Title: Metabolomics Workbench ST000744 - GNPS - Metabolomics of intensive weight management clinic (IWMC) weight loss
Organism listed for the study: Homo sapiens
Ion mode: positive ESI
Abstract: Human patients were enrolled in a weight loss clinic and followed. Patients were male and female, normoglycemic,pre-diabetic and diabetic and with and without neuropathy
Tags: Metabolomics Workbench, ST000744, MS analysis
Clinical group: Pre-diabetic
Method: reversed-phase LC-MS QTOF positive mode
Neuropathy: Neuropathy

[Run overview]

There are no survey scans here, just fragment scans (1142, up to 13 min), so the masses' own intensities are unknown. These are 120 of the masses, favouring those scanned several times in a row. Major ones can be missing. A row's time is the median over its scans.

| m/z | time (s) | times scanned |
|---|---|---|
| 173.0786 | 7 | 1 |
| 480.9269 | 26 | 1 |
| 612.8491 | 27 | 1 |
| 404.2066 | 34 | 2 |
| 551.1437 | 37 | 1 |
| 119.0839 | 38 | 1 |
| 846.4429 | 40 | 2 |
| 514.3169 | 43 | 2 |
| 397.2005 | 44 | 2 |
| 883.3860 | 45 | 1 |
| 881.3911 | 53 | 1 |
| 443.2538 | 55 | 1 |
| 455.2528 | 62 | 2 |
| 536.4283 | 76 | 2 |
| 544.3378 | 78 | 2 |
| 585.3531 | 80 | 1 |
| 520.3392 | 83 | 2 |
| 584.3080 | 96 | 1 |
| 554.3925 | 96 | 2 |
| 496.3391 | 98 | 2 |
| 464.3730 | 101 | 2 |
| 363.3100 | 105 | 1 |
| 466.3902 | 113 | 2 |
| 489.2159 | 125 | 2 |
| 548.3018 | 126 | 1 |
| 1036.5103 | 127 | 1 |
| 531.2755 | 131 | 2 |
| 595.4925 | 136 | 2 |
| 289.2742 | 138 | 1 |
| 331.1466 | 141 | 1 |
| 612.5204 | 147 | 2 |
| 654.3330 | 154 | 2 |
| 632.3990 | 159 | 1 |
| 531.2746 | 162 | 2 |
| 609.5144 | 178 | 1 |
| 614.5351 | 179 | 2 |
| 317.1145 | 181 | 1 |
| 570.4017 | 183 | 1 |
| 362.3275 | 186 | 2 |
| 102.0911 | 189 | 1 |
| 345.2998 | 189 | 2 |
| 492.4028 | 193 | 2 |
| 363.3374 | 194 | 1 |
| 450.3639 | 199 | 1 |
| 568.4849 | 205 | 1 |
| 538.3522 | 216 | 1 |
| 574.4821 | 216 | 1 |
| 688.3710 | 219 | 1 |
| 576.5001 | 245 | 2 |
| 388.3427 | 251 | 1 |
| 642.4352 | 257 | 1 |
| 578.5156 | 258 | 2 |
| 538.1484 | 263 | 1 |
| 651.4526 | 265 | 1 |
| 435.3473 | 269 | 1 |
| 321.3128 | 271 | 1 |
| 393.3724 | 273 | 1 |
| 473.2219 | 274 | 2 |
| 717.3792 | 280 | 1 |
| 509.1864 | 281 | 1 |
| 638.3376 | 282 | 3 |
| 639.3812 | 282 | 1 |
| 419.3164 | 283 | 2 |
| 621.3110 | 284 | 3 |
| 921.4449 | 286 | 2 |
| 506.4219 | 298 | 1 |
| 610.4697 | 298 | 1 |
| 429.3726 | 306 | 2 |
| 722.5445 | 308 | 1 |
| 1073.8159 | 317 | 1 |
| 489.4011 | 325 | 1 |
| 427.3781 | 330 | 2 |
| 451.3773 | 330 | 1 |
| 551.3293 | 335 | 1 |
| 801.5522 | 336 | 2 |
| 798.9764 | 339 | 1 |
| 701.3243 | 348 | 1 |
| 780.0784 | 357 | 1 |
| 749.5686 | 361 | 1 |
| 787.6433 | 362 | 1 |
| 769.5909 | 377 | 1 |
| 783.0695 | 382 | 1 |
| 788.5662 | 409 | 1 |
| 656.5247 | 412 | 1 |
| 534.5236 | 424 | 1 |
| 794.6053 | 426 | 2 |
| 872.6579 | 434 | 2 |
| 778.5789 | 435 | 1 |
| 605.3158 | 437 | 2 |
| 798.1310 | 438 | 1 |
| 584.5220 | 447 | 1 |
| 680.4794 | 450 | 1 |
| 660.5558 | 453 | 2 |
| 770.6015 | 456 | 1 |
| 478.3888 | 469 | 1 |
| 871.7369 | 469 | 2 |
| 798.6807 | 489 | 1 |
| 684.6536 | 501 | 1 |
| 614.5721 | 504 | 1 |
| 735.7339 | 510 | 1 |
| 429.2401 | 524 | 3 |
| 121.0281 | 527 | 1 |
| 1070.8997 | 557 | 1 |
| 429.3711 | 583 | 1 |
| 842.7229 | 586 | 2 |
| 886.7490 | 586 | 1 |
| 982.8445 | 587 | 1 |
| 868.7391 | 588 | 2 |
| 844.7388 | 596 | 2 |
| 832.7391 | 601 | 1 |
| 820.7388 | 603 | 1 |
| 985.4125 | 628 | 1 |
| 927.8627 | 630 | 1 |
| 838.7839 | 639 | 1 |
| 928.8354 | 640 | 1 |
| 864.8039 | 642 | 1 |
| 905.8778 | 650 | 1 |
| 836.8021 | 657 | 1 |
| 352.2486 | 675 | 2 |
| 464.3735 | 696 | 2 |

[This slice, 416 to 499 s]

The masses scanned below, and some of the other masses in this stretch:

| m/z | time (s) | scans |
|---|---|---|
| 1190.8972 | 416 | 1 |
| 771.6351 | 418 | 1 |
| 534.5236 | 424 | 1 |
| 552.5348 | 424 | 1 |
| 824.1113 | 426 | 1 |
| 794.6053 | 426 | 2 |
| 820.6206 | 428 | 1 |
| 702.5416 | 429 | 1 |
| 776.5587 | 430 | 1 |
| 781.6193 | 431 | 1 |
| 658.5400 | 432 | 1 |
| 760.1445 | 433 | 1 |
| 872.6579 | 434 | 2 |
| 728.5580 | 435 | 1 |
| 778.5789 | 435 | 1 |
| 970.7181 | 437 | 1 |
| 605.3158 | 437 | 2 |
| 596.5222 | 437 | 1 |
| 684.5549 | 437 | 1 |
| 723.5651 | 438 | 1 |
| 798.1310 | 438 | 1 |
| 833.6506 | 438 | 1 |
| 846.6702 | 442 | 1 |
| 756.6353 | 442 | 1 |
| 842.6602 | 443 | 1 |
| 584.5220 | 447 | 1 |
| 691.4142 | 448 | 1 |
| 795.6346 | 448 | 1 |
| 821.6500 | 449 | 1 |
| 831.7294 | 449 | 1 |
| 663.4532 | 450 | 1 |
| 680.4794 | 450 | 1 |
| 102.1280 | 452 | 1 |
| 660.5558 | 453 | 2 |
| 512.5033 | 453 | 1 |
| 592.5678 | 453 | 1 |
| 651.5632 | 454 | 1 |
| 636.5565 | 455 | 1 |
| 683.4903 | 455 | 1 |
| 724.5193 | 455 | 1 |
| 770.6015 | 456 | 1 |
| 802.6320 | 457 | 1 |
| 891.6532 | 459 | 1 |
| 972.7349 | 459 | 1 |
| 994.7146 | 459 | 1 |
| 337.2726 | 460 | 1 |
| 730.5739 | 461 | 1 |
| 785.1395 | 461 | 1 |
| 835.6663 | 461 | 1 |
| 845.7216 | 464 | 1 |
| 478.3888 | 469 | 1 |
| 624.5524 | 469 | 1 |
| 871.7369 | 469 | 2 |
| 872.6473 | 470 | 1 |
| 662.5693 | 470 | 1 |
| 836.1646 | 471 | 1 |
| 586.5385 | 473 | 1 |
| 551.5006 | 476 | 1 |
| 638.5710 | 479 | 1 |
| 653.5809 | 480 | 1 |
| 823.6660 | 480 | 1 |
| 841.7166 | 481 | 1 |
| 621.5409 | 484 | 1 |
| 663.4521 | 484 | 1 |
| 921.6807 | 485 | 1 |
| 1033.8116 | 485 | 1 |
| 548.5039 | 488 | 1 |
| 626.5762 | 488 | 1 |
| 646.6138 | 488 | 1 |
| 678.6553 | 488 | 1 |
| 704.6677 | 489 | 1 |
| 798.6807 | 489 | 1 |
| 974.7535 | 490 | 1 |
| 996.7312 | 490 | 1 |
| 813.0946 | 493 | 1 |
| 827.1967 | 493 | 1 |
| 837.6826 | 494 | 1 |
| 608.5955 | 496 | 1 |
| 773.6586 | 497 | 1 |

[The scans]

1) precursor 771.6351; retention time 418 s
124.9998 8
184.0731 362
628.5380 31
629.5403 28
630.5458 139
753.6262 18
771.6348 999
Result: Lipid: SM 39:2;O2 (C44H87N2O6P, [M+H]+).
Peak formulas, by exact mass: 184.0731 = C5H15NO4P+; 753.6262 = C44H86N2O5P+ loss of H2O; 771.6348 = C44H88N2O6P+ precursor

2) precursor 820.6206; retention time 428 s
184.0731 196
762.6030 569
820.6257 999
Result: Ion formula probably C48H87NO7P+. This scan alone may not settle the call.

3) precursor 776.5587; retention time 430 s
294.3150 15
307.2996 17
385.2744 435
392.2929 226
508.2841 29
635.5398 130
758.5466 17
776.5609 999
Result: A weak lead: PE O-40:7, C45H78NO7P, [M+H]+.
Peak formulas, by exact mass: 385.2744 = C25H37O3+; 508.2841 = C27H43NO6P+; 635.5398 = C43H71O3+; 776.5609 = C45H79NO7P+ precursor

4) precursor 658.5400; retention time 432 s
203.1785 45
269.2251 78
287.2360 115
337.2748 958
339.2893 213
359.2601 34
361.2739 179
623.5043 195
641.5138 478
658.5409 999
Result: DG 18:2_20:4, C41H68O5, [M+NH4]+; diacylglycerol by its class-specific fragments.
Peak formulas, by exact mass: 203.1785 = C15H23+; 269.2251 = C20H29+; 287.2360 = C20H31O+; 337.2748 = C21H37O3+; 339.2893 = C21H39O3+; 361.2739 = C23H37O3+; 623.5043 = C41H67O4+ loss of H2O + NH3; 641.5138 = C41H69O5+ loss of NH3; 658.5409 = C41H72NO5+ precursor

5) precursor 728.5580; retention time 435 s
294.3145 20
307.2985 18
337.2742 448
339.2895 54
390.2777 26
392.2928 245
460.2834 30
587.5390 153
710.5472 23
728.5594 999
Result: A weak lead: PE O-36:3, C41H78NO7P, [M+H]+.
Peak formulas, by exact mass: 294.3145 = C20H40N+; 307.2985 = C21H39O+; 337.2742 = C21H37O3+; 339.2895 = C21H39O3+; 460.2834 = C23H43NO6P+; 587.5390 = C39H71O3+; 710.5472 = C41H77NO6P+ loss of H2O; 728.5594 = C41H79NO7P+ precursor

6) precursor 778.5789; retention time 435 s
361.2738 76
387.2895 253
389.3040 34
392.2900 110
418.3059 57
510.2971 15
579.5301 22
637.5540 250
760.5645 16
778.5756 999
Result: A weak lead: PE O-40:6, C45H80NO7P, [M+H]+.
Peak formulas, by exact mass: 361.2738 = C23H37O3+; 387.2895 = C25H39O3+; 389.3040 = C25H41O3+; 392.2900 = C20H43NO4P+; 418.3059 = C22H45NO4P+; 510.2971 = C27H45NO6P+; 760.5645 = C45H79NO6P+ loss of H2O; 778.5756 = C45H81NO7P+ precursor

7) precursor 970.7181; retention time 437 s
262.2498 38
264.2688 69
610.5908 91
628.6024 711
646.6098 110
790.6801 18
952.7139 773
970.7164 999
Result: Likely formula C54H99NO13 ([M+H]+, ion C54H100NO13+). Likely class: Sphingolipids.
Peak formulas, by exact mass: 264.2688 = C18H34N+; 610.5908 = C42H76NO+; 628.6024 = C42H78NO2+; 646.6098 = C42H80NO3+; 952.7139 = C54H98NO12+ loss of H2O; 970.7164 = C54H100NO13+ precursor

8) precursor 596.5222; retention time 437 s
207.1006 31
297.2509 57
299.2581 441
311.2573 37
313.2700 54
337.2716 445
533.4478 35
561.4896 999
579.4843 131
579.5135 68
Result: Level 3: DG 15:0_18:2 | C36H66O5 | [M+NH4]+.
Peak formulas, by exact mass: 299.2581 = C18H35O3+; 337.2716 = C21H37O3+; 561.4896 = C36H65O4+ loss of H2O + NH3

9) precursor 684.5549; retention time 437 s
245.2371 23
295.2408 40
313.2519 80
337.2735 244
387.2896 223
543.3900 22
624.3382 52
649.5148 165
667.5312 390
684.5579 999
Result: [M+NH4]+ of DG 18:2_22:5, C43H70O5 (rule-based lipid annotation).
Peak formulas, by exact mass: 295.2408 = C22H31+; 313.2519 = C22H33O+; 337.2735 = C21H37O3+; 387.2896 = C25H39O3+; 649.5148 = C43H69O4+ loss of H2O + NH3; 667.5312 = C43H71O5+ loss of NH3; 684.5579 = C43H74NO5+ precursor

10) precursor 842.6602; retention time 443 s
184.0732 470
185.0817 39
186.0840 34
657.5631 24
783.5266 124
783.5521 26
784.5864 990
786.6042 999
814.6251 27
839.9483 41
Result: Likely formula C48H92NO8P ([M+H]+, ion C48H93NO8P+). Likely class: Glycerophospholipids. This scan alone may not settle the call.
Peak formulas, by exact mass: 184.0732 = C5H15NO4P+; 784.5864 = C44H83NO8P+ loss of C4H10; 786.6042 = C44H85NO8P+ loss of C4H8

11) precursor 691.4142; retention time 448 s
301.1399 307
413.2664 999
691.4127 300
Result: Ion formula probably C40H60NaO8+.
Peak formulas, by exact mass: 301.1399 = C16H22NaO4+; 691.4127 = C40H60NaO8+ precursor

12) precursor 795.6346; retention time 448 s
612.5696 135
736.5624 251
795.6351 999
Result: Likely formula C44H89N2O6P ([M+Na]+, ion C44H89N2NaO6P+). Likely class: Sphingolipids.
Peak formulas, by exact mass: 736.5624 = C41H80NNaO6P+ loss of C3H9N; 795.6351 = C44H89N2NaO6P+ precursor

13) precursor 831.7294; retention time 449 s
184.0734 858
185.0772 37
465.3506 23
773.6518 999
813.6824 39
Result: sphingomyelin; SM 43:0;O2; C48H99N2O6P; [M+H]+.
Peak formulas, by exact mass: 184.0734 = C5H15NO4P+; 773.6518 = C44H90N2O6P+ loss of C4H10

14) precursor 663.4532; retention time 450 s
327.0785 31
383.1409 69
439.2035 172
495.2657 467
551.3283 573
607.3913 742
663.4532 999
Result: Putatively Tris(2,4-di-tert-butylphenyl)phosphate (C42H63O4P, [M+H]+): CC(C)(C)c1ccc(OP(=O)(Oc2ccc(C(C)(C)C)cc2C(C)(C)C)Oc2ccc(C(C)(C)C)cc2C(C)(C)C)c(C(C)(C)C)c1. (Organic acids and derivatives / Organic phosphoric acids and derivatives).
Peak formulas, by exact mass: 383.1409 = C22H24O4P+; 439.2035 = C26H32O4P+; 495.2657 = C30H40O4P+; 551.3283 = C34H48O4P+; 607.3913 = C38H56O4P+ loss of C4H8; 663.4532 = C42H64O4P+ precursor

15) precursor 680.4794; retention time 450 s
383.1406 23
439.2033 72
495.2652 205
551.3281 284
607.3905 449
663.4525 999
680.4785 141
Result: Elutes with scan 14, and the two masses fit one molecule, C42H63O4P, as [M+H]+ there and [M+NH4]+ here. Likely Tris(2,4-di-tert-butylphenyl)phosphate, CC(C)(C)c1ccc(OP(=O)(Oc2ccc(C(C)(C)C)cc2C(C)(C)C)Oc2ccc(C(C)(C)C)cc2C(C)(C)C)c(C(C)(C)C)c1 (C42H63O4P, [M+NH4]+). Likely class: Organic phosphoric acids and derivatives.
Peak formulas, by exact mass: 439.2033 = C26H32O4P+; 495.2652 = C30H40O4P+; 551.3281 = C34H48O4P+; 607.3905 = C38H56O4P+ loss of C4H11N; 663.4525 = C42H64O4P+ loss of NH3; 680.4785 = C42H67NO4P+ precursor
Candidates for C42H63O4P [M+NH4]+, with the chance of each: 0.73 Tris(2,4-di-tert-butylphenyl)phosphate, CC(C)(C)c1ccc(OP(=O)(Oc2ccc(C(C)(C)C)cc2C(C)(C)C)Oc2ccc(C(C)(C)C)cc2C(C)(C)C)c(C(C)(C)C)c1; 0.04 tris(3,5-ditert-butylphenyl) phosphate, CC(C)(C)c1cc(OP(=O)(Oc2cc(C(C)(C)C)cc(C(C)(C)C)c2)Oc2cc(C(C)(C)C)cc(C(C)(C)C)c2)cc(C(C)(C)C)c1; 0.23 other

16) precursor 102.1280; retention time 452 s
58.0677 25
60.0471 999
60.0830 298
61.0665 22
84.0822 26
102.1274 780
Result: Ion formula probably C6H16N+. Much of the strong signal is not assigned to this ion.

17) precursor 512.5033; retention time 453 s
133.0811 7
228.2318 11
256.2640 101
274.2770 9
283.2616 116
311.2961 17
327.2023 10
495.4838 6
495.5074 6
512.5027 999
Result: Composition C32H66NO3+; not identified further.
Peak formulas, by exact mass: 228.2318 = C14H30NO+; 256.2640 = C16H34NO+; 283.2616 = C18H35O2+; 311.2961 = C20H39O2+; 512.5027 = C32H66NO3+ precursor

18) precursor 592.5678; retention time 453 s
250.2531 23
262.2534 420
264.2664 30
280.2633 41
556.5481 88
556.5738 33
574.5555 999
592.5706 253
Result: A weak lead: Cer 38:2;O2, C38H73NO3, [M+H]+.
Peak formulas, by exact mass: 262.2534 = C18H32N+; 280.2633 = C18H34NO+; 556.5481 = C38H70NO+ loss of 2 H2O; 574.5555 = C38H72NO2+ loss of H2O; 592.5706 = C38H74NO3+ precursor

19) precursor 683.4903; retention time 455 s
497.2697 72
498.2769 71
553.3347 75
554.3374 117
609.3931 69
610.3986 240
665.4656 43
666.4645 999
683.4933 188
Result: Precursor loses NH3 to 666.4645. Ranked ion formulas (unconfirmed): C43H63N4O3+, score 0.22. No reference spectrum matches.

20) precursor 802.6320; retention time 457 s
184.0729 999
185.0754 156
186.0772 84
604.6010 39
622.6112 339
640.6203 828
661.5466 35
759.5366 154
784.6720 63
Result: PC 37:1, C45H88NO8P, [M+H]+; phosphatidylcholine by its class-specific fragments.
Peak formulas, by exact mass: 184.0729 = C5H15NO4P+; 622.6112 = C40H80NO3+; 640.6203 = C40H82NO4+

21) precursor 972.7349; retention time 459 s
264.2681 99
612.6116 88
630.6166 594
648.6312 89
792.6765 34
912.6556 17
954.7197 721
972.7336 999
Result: A weak lead: Hex2Cer 42:2;O2, C54H101NO13, [M+H]+.
Peak formulas, by exact mass: 264.2681 = C18H34N+; 612.6116 = C42H78NO+; 630.6166 = C42H80NO2+; 648.6312 = C42H82NO3+; 954.7197 = C54H100NO12+ loss of H2O; 972.7336 = C54H102NO13+ precursor

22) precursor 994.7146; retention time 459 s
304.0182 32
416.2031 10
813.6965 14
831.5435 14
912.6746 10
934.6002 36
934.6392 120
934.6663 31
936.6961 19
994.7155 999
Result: Elutes with scan 21, and the two masses fit one molecule, C54H101NO13, as [M+H]+ there and [M+Na]+ here. A weak lead: Hex2Cer 42:2;O2, C54H101NO13, [M+Na]+. This ion alone may not settle the call.
Peak formulas, by exact mass: 934.6663 = C52H95NaO12+•; 994.7155 = C54H101NNaO13+ precursor

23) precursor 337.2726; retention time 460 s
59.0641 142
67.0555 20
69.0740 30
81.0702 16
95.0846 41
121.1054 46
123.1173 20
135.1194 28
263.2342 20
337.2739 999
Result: Composition C21H37O3+; not identified further. May be an in-source fragment.

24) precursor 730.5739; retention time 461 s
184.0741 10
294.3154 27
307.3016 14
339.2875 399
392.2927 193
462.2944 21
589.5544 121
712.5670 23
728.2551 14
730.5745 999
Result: A weak lead: PE O-36:2, C41H80NO7P, [M+H]+.
Peak formulas, by exact mass: 294.3154 = C20H40N+; 339.2875 = C21H39O3+; 589.5544 = C39H73O3+; 712.5670 = C41H79NO6P+ loss of H2O; 730.5745 = C41H81NO7P+ precursor

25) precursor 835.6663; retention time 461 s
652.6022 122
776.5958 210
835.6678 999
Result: Lipid SM 42:2;O2 (C47H93N2O6P, [M+Na]+); chains and positions are not fixed.
Peak formulas, by exact mass: 776.5958 = C44H84NNaO6P+ loss of C3H9N; 835.6678 = C47H93N2NaO6P+ precursor

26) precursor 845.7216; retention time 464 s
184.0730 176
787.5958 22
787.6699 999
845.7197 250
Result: Ion formula probably C48H97N2O9+. This ion alone may not settle the call.
Peak formulas, by exact mass: 787.6699 = C46H91O9+ loss of C2H6N2; 845.7197 = C48H97N2O9+ precursor

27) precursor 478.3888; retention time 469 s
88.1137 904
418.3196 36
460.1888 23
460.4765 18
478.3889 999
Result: Composition C29H52NO4+; not identified further. This scan alone may not settle the call.

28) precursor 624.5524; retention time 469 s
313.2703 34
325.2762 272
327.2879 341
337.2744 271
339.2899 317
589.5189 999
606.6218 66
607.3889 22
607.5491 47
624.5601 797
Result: Composition C38H74NO5+; not identified further. Likely class: Glycerolipids.
Peak formulas, by exact mass: 325.2762 = C23H35N+•; 327.2879 = C20H39O3+; 337.2744 = C21H37O3+; 339.2899 = C21H39O3+; 589.5189 = C38H69O4+ loss of H2O + NH3; 624.5601 = C38H74NO5+ precursor

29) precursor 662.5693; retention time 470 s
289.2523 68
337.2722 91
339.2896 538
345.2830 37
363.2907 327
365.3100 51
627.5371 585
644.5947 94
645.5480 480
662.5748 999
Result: The fragments point to diacylglycerol: DG 18:1_20:3, C41H72O5, [M+NH4]+. Double-bond positions are not determined.
Peak formulas, by exact mass: 289.2523 = C20H33O+; 337.2722 = C21H37O3+; 339.2896 = C21H39O3+; 363.2907 = C23H39O3+; 627.5371 = C41H71O4+ loss of H2O + NH3; 645.5480 = C41H73O5+ loss of NH3; 662.5748 = C41H76NO5+ precursor

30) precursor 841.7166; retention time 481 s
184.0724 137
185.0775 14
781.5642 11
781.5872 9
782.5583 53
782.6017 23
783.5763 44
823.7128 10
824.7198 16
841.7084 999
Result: sphingomyelin; SM 44:2;O2; C49H97N2O6P; [M+H]+.
Peak formulas, by exact mass: 184.0724 = C5H15NO4P+; 841.7084 = C49H98N2O6P+ precursor

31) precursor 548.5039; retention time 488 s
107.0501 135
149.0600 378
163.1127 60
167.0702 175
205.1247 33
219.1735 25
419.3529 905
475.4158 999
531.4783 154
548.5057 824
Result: Composition C35H66NO3+; not identified further. Likely class: Fatty Acyls.
Peak formulas, by exact mass: 107.0501 = C7H7O+; 149.0600 = C9H9O2+; 163.1127 = C11H15O+; 167.0702 = C9H11O3+; 419.3529 = C27H47O3+; 475.4158 = C31H55O3+ loss of C4H11N; 531.4783 = C35H63O3+ loss of NH3; 548.5057 = C35H66NO3+ precursor

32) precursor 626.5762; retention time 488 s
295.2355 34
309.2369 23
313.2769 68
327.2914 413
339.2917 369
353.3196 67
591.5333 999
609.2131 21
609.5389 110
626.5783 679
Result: No confident formula. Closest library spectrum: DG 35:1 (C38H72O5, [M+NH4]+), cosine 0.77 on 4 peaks; too weak to name it.

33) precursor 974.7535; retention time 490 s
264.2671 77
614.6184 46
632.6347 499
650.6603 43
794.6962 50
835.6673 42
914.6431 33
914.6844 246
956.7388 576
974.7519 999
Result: Likely formula C54H103NO13 ([M+H]+, ion C54H104NO13+). Likely class: Sphingolipids.
Peak formulas, by exact mass: 264.2671 = C18H34N+; 632.6347 = C42H82NO2+; 956.7388 = C54H102NO12+ loss of H2O; 974.7519 = C54H104NO13+ precursor

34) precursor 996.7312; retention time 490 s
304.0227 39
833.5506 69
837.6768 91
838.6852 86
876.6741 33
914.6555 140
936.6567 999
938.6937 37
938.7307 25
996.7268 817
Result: Elutes with scan 33, and together they fit one molecule, C54H103NO13, as [M+H]+ there and [M+Na]+ here. Likely the lipid Hex2Cer 42:1;O2 (C54H103NO13, [M+Na]+). This ion alone may not settle the call.

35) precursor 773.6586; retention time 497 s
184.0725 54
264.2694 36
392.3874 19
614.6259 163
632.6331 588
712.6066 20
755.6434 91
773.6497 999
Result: Composition C44H90N2O6P+; not identified further. Likely class: Organic phosphoric acids and derivatives.
Peak formulas, by exact mass: 184.0725 = C5H15NO4P+; 264.2694 = C18H34N+; 614.6259 = C42H80NO+; 632.6331 = C42H82NO2+; 755.6434 = C44H88N2O5P+ loss of H2O; 773.6497 = C44H90N2O6P+ precursor

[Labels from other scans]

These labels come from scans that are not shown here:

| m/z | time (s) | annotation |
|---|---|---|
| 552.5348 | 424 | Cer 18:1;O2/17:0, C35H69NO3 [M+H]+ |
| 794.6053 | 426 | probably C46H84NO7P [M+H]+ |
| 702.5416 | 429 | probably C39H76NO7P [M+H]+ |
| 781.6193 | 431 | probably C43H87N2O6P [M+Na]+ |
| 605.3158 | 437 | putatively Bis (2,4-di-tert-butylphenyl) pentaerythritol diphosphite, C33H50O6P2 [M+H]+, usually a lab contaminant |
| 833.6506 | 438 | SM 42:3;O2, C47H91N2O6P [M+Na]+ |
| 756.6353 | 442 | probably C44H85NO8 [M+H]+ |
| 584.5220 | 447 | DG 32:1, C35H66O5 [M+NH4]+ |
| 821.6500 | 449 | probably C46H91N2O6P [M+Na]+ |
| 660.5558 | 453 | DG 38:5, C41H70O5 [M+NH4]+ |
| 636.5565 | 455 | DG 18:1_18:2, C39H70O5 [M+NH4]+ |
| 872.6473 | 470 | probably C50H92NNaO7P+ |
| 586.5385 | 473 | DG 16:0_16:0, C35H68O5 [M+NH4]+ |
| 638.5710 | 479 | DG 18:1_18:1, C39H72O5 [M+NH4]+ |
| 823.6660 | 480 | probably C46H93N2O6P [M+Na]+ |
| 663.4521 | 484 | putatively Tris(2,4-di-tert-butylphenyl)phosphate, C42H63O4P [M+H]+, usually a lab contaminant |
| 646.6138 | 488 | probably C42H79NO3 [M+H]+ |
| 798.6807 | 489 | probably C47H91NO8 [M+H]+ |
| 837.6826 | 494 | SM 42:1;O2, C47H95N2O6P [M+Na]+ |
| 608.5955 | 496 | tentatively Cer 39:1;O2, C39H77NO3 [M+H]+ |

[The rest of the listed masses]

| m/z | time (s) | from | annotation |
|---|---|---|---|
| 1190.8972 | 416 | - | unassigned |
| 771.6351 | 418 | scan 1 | SM 39:2;O2, C44H87N2O6P [M+H]+ |
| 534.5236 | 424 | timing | probably [M+H-H2O]+ of the molecule that gives 552.5348 (Cer 18:1;O2/17:0) |
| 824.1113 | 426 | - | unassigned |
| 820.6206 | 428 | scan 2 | tentatively C48H87NO7P+ |
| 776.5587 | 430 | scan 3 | tentatively PE O-40:7, C45H78NO7P [M+H]+ |
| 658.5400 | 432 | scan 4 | DG 18:2_20:4, C41H68O5 [M+NH4]+ |
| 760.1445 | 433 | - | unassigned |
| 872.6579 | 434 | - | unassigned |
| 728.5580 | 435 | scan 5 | tentatively PE O-36:3, C41H78NO7P [M+H]+ |
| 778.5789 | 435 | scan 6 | tentatively PE O-40:6, C45H80NO7P [M+H]+ |
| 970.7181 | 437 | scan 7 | probably C54H99NO13 [M+H]+ |
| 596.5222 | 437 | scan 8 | DG 15:0_18:2, C36H66O5 [M+NH4]+ |
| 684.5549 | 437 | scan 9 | DG 18:2_22:5, C43H70O5 [M+NH4]+ |
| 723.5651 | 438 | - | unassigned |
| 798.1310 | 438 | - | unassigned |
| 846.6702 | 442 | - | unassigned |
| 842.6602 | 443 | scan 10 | probably C48H92NO8P [M+H]+ |
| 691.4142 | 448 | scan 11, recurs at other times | tentatively C40H60NaO8+ (perhaps background, or a peak's tail) |
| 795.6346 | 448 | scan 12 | probably C44H89N2O6P [M+Na]+ |
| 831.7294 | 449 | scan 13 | SM 43:0;O2, C48H99N2O6P [M+H]+ |
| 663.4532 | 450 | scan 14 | putatively Tris(2,4-di-tert-butylphenyl)phosphate, C42H63O4P [M+H]+, usually a lab contaminant |
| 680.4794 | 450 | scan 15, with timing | probably [M+NH4]+ of the molecule that gives 663.4532 (putatively Tris(2,4-di-tert-butylphenyl)phosphate), usually a lab contaminant |
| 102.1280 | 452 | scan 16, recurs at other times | tentatively C6H16N+ (the spectrum may be mixed) (perhaps background, or a peak's tail) |
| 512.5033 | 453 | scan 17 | C32H66NO3+ |
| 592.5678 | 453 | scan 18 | tentatively Cer 38:2;O2, C38H73NO3 [M+H]+ |
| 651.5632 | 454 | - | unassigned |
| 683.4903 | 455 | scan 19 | unassigned |
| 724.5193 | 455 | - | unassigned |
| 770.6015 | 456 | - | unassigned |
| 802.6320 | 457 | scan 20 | PC 37:1, C45H88NO8P [M+H]+ |
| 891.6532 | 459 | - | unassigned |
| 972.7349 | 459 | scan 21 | tentatively Hex2Cer 42:2;O2, C54H101NO13 [M+H]+ |
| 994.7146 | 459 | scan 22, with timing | probably [M+Na]+ of the molecule that gives 972.7349 (tentatively Hex2Cer 42:2;O2) |
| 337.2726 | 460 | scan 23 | probably C21H37O3+ |
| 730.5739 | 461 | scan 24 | tentatively PE O-36:2, C41H80NO7P [M+H]+ |
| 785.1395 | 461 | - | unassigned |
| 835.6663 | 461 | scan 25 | SM 42:2;O2, C47H93N2O6P [M+Na]+ |
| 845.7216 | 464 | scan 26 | tentatively C48H97N2O9+ |
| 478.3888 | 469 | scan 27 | probably C29H52NO4+ |
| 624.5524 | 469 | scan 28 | C38H74NO5+ |
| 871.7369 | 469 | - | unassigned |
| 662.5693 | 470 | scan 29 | DG 18:1_20:3, C41H72O5 [M+NH4]+ |
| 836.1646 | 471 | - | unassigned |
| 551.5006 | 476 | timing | probably [M+H-H2O]+ of the molecule that gives 586.5385 (DG 16:0_16:0) |
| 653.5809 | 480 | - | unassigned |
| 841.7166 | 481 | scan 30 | SM 44:2;O2, C49H97N2O6P [M+H]+ |
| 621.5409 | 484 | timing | probably [M+H]+ of the molecule that gives 638.5710 (DG 18:1_18:1) |
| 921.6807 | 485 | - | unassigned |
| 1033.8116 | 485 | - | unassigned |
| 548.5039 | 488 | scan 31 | C35H66NO3+ |
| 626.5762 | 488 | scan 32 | unassigned |
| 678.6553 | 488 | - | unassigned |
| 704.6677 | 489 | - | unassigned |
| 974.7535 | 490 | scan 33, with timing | probably [M+H]+ of the molecule that gives 996.7312 (likely Hex2Cer 42:1;O2) |
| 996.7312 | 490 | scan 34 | likely Hex2Cer 42:1;O2, C54H103NO13 [M+Na]+ |
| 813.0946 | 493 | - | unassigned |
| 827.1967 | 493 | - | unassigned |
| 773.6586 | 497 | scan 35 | C44H90N2O6P+ |

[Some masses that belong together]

- At 424 s, 2 masses probably come from one molecule, Cer 18:1;O2/17:0 (C35H69NO3): 552.5348 [M+H]+ and 534.5236 [M+H-H2O]+.
- At 450 s, 2 masses probably come from one molecule, putatively Tris(2,4-di-tert-butylphenyl)phosphate (C42H63O4P), usually a lab contaminant: 663.4532 [M+H]+ and 680.4794 [M+NH4]+.
- At 459 s, 2 masses probably come from one molecule, tentatively Hex2Cer 42:2;O2 (C54H101NO13): 972.7349 [M+H]+ and 994.7146 [M+Na]+.
- At 473 s, 2 masses probably come from one molecule, DG 16:0_16:0 (C35H68O5): 586.5385 [M+NH4]+ and 551.5006 [M+H-H2O]+.
- At 479 s, 2 masses probably come from one molecule, DG 18:1_18:1 (C39H72O5): 638.5710 [M+NH4]+ and 621.5409 [M+H]+.
- At 490 s, 2 masses probably come from one molecule, likely Hex2Cer 42:1;O2 (C54H103NO13): 996.7312 [M+Na]+ and 974.7535 [M+H]+.